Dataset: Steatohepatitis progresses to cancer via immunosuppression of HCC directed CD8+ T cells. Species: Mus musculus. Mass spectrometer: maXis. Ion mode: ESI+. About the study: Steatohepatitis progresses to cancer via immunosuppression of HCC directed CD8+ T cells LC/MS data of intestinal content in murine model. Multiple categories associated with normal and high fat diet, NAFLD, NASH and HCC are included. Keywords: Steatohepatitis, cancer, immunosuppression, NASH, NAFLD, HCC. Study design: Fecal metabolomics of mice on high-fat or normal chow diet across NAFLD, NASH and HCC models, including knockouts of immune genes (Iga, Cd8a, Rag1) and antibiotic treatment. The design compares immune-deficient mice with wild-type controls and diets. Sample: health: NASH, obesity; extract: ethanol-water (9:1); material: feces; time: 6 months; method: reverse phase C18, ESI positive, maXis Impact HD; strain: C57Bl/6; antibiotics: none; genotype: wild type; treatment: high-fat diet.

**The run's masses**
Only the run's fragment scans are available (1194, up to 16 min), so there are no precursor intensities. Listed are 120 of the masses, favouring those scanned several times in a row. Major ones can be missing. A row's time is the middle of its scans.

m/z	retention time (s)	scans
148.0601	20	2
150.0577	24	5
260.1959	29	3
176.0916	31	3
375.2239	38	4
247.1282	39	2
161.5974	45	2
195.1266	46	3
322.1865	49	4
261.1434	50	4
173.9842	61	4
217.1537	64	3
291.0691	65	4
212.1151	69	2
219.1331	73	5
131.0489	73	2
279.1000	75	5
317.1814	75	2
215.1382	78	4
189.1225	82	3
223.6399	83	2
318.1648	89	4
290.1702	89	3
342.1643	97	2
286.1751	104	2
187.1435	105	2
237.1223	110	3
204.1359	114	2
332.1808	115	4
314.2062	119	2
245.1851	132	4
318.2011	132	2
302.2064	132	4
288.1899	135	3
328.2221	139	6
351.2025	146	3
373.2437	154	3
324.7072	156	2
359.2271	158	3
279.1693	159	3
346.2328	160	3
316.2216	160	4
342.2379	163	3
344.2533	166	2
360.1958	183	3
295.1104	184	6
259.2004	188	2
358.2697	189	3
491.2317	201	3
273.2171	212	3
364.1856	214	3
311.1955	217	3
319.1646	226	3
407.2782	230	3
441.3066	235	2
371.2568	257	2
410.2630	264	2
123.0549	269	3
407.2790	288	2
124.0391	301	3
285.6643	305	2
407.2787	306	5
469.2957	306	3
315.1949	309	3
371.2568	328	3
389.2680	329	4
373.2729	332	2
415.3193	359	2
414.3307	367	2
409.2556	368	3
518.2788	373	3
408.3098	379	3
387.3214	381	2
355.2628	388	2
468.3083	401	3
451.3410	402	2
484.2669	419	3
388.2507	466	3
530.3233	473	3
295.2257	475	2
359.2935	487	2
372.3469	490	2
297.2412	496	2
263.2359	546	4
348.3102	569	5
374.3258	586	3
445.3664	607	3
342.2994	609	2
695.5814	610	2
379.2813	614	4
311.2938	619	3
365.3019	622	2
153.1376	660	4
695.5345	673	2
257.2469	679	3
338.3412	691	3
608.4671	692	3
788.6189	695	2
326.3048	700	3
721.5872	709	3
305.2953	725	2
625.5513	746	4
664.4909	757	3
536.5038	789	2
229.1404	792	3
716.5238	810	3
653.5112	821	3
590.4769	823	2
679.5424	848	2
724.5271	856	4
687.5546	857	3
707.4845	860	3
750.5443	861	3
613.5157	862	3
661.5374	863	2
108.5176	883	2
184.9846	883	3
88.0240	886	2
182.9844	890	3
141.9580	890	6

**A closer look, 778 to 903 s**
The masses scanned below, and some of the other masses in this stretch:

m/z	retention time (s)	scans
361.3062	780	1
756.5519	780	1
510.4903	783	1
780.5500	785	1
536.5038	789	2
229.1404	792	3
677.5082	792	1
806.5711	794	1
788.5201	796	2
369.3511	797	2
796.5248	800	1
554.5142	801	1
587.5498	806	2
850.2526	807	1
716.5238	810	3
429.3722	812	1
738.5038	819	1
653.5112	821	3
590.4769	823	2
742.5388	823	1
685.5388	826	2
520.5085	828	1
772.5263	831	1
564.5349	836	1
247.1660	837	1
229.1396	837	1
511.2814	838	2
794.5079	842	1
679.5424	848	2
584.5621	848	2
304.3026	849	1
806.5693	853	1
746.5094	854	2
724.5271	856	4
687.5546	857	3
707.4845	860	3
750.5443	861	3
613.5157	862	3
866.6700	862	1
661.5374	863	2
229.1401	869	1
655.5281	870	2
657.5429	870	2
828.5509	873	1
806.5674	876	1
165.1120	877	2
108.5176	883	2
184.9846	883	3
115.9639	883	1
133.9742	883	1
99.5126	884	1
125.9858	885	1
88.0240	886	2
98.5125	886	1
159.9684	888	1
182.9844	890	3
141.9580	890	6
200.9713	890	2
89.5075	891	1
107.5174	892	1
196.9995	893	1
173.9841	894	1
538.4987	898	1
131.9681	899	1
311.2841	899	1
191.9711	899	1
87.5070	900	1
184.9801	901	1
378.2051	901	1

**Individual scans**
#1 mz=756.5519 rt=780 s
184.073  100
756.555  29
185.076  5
PC 34:3, C42H78NO8P, [M+H]+; phosphatidylcholine by its class-specific fragments.

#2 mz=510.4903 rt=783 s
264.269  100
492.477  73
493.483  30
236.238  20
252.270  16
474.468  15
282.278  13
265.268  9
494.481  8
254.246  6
Mass differences fit 2 H2O to 474.468. Peaks explained: 492.477 C32H62NO2+, 264.269 C18H34N+. Tentatively the lipid Cer 32:1;O2 (C32H63NO3, [M+H]+). Confidence 0.56.

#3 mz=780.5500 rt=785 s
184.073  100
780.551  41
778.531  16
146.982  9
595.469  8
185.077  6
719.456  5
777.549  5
Ion C44H79NO8P+, likely [M+H]+ of C44H78NO8P; structure open. Confidence 0.79. Class: Glycerophospholipids. A better scan would help confirm this.

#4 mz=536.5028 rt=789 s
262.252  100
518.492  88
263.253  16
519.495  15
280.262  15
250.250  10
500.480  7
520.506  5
Ion C34H66NO3+, likely [M+H]+ of C34H65NO3; structure open. Confidence 0.98. Class: Sphingolipids.

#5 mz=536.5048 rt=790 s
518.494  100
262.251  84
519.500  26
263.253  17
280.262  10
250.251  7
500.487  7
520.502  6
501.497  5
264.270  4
Peaks explained: 518.494 C34H64NO2+, 280.262 C18H34NO+, 262.251 C18H32N+. Ion C34H66NO3+, likely [M+H]+ of C34H65NO3; structure open. Confidence 0.99. Class: Sphingolipids.

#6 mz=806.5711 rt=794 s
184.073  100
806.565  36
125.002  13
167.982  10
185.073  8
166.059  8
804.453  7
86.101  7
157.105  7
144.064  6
Lipid: PC 38:6 (C46H80NO8P, [M+H]+). Sum composition; the individual chains are not resolved.

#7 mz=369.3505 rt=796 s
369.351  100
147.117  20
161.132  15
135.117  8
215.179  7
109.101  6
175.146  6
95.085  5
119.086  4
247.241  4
Peaks explained: 215.179 C16H23+, 161.132 C12H17+, 147.117 C11H15+, 135.117 C10H15+. The ion is C27H45+. Confidence 1.00.

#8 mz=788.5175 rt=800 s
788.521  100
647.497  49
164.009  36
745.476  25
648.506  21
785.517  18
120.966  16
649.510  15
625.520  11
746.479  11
Mass differences fit C2H8NO4P to 647.497. Fragments: 745.476 C41H71NaO8P+, 648.506 C37H72NNaO4P+, 625.520 C41H69O4+. Ion formula probably C43H76NNaO8P+. Confidence 0.74. Class: Glycerophospholipids.

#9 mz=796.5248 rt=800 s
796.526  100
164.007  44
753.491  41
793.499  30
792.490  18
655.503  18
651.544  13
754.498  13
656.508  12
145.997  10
Mass differences fit C2H8NO4P to 655.503. The ion is C45H76NNaO7P+. Another ion of the same compound would help confirm this.

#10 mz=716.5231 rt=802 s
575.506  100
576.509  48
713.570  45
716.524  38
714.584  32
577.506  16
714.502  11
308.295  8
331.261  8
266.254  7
Assigned product ions: 331.261 C22H35O2+, 308.295 C20H38NO+. Lipid: PE 34:2 (C39H74NO8P, [M+H]+).

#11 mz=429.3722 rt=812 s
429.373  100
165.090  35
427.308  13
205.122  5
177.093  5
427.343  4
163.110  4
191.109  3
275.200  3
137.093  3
Peaks explained: 275.200 C18H27O2+, 205.122 C13H17O2+, 165.090 C10H13O2+. The ion is C29H49O2+. Confidence 0.99.

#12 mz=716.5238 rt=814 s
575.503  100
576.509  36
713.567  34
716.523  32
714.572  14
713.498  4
PE 34:2, C39H74NO8P, [M+H]+; phosphatidylethanolamine by its class-specific fragments. Sum composition; the individual chains are not resolved.

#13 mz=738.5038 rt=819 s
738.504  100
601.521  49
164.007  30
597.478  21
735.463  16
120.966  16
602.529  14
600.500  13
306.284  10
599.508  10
Ion formula probably C39H74NNaO8P+. Confidence 0.58. Class: Glycerophospholipids.

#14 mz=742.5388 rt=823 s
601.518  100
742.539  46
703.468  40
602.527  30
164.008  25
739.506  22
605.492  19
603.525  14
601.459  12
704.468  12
Peaks explained: 602.527 C35H73NO4P+, 601.518 C39H69O4+, 601.459 C34H66O6P+. Fragments are those of a phosphatidylethanolamine. Mass fits PE 36:3, C41H76NO8P, as [M+H]+. Only the total of carbons and double bonds is known.

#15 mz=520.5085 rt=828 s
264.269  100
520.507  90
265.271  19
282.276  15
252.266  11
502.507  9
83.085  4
Assigned product ions: 264.269 C18H34N+, 83.085 C6H11+. Cer 18:1;O2/16:0, C34H67NO3, [M+H-H2O]+; ceramide by its class-specific fragments. Double-bond positions are not determined.

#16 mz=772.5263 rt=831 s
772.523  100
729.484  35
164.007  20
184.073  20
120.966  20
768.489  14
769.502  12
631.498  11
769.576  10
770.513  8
Fragment formulas: 729.484 C43H70O7P+, 184.073 C5H15NO4P+. Ion formula probably C45H75NO7P+.

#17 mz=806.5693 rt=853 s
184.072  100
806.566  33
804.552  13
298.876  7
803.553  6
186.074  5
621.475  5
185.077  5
Ion formula probably C46H81NO8P+. Confidence 0.90. Class: Glycerophospholipids.

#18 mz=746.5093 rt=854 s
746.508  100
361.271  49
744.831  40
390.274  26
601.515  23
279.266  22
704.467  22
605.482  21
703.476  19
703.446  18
The ion is C41H74NNaO7P+. Another ion of the same compound would help confirm this.

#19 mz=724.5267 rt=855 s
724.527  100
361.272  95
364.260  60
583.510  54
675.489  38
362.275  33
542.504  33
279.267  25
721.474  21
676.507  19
Fragments: 676.507 C40H71NO5P+, 583.510 C39H67O3+, 364.260 C18H39NO4P+, 361.272 C23H37O3+, 279.267 C19H35O+. The ion is C41H75NO7P+. Confidence 1.00. Class: Glycerophospholipids.

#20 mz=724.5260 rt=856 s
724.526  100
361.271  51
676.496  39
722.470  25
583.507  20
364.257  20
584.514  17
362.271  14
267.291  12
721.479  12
Mass differences fit C2H8NO4P to 583.507. Ion C41H75NO7P+, likely [M+H]+ of C41H74NO7P; structure open.

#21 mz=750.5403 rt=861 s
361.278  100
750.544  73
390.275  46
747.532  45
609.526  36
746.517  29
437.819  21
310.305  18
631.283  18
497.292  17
Fragment formulas: 609.526 C41H69O3+, 390.275 C20H41NO4P+. The ion is C43H77NO7P+.

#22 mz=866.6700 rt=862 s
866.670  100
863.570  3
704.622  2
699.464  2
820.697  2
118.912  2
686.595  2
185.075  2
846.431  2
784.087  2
Ion formula probably C48H93NNaO10+. Another ion of the same compound would help confirm this.

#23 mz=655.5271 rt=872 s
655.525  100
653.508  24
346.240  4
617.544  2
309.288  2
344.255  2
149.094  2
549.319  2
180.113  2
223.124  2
Ion formula probably C40H72NaO5+. A better scan would help confirm this.

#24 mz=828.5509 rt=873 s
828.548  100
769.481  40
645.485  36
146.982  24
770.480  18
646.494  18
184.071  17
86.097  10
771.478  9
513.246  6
The ion is C46H80NNaO8P+. Confidence 0.98. Class: Glycerophospholipids.

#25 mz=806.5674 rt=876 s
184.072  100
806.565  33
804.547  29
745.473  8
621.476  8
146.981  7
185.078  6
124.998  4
Ion C46H81NO8P+, likely [M+H]+ of C46H80NO8P; structure open. Confidence 0.88. Class: Glycerophospholipids. A better scan would help confirm this.

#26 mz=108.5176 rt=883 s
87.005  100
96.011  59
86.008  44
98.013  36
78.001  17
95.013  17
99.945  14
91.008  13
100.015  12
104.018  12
No confident match or formula.

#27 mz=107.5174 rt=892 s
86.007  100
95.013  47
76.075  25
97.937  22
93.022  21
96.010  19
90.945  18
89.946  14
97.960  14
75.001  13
No confident match or formula.

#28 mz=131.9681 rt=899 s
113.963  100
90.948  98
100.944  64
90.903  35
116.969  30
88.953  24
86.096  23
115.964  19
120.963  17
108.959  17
Reads as inorganic or metal-containing ion. Confidence 0.65.

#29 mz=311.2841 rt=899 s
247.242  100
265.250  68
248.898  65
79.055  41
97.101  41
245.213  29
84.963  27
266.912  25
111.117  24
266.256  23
Fragments with one fitting formula: 111.117 C8H15+, 97.101 C7H13+.

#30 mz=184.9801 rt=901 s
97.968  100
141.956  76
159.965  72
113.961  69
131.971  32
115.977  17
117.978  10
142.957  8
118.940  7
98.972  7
Reads as inorganic or metal-containing ion. Confidence 0.80.

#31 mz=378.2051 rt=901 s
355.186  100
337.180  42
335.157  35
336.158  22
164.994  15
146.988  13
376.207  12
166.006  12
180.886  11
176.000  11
Mass differences fit C3H6 to 336.158.

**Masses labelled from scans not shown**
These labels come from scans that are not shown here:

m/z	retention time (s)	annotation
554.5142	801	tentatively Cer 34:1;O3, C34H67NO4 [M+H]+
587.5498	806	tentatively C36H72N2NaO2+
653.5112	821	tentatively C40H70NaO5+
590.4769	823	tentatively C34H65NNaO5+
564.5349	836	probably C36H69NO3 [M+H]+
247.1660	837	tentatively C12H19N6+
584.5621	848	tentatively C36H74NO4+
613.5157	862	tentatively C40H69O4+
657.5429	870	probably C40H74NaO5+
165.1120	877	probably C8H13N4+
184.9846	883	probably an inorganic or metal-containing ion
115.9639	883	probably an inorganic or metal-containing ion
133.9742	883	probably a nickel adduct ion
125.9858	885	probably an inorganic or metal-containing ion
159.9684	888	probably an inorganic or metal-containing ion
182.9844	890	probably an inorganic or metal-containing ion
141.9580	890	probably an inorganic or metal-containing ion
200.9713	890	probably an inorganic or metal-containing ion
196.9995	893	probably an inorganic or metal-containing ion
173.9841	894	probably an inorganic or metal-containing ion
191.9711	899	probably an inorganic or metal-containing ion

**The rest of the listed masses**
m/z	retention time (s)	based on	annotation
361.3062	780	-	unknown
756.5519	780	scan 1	PC 34:3, C42H78NO8P [M+H]+
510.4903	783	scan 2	tentatively Cer 32:1;O2, C32H63NO3 [M+H]+
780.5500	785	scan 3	probably C44H78NO8P [M+H]+
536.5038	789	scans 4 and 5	probably C34H65NO3 [M+H]+
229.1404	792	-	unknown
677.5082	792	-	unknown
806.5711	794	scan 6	PC 38:6, C46H80NO8P [M+H]+
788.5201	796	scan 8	tentatively C43H76NNaO8P+
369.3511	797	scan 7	C27H45+
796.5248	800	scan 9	probably C45H76NNaO7P+
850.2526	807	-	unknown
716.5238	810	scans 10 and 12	PE 34:2, C39H74NO8P [M+H]+
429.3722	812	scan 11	C29H49O2+
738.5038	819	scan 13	tentatively C39H74NNaO8P+
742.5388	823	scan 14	PE 36:3, C41H76NO8P [M+H]+
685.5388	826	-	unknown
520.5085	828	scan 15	Cer 18:1;O2/16:0, C34H67NO3 [M+H-H2O]+
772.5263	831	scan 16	tentatively C45H75NO7P+
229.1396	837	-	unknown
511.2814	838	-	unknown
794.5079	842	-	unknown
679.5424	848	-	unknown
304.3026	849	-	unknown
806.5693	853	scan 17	tentatively C46H81NO8P+
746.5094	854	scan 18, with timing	probably [M+Na]+ of the molecule that gives 724.5271 (C41H74NO7P)
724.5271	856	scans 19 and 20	probably C41H74NO7P [M+H]+
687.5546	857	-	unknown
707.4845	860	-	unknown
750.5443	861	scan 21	probably C43H77NO7P+
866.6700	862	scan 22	tentatively C48H93NNaO10+
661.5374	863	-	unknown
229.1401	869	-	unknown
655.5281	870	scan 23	tentatively C40H72NaO5+
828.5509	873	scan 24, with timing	probably [M+Na]+ of the molecule that gives 806.5674 (C46H80NO8P)
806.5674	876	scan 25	probably C46H80NO8P [M+H]+
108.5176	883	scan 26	unknown
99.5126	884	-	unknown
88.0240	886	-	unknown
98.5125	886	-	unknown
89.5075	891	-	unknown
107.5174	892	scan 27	unknown
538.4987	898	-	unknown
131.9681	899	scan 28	probably an inorganic or metal-containing ion
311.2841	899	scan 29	unknown
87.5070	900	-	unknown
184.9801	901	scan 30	probably an inorganic or metal-containing ion
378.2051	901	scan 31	unknown

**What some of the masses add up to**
- At 856 s, 2 masses probably come from one molecule, C41H74NO7P: 724.5271 [M+H]+ and 746.5094 [M+Na]+.
- At 876 s, 2 masses probably come from one molecule, C46H80NO8P: 806.5674 [M+H]+ and 828.5509 [M+Na]+.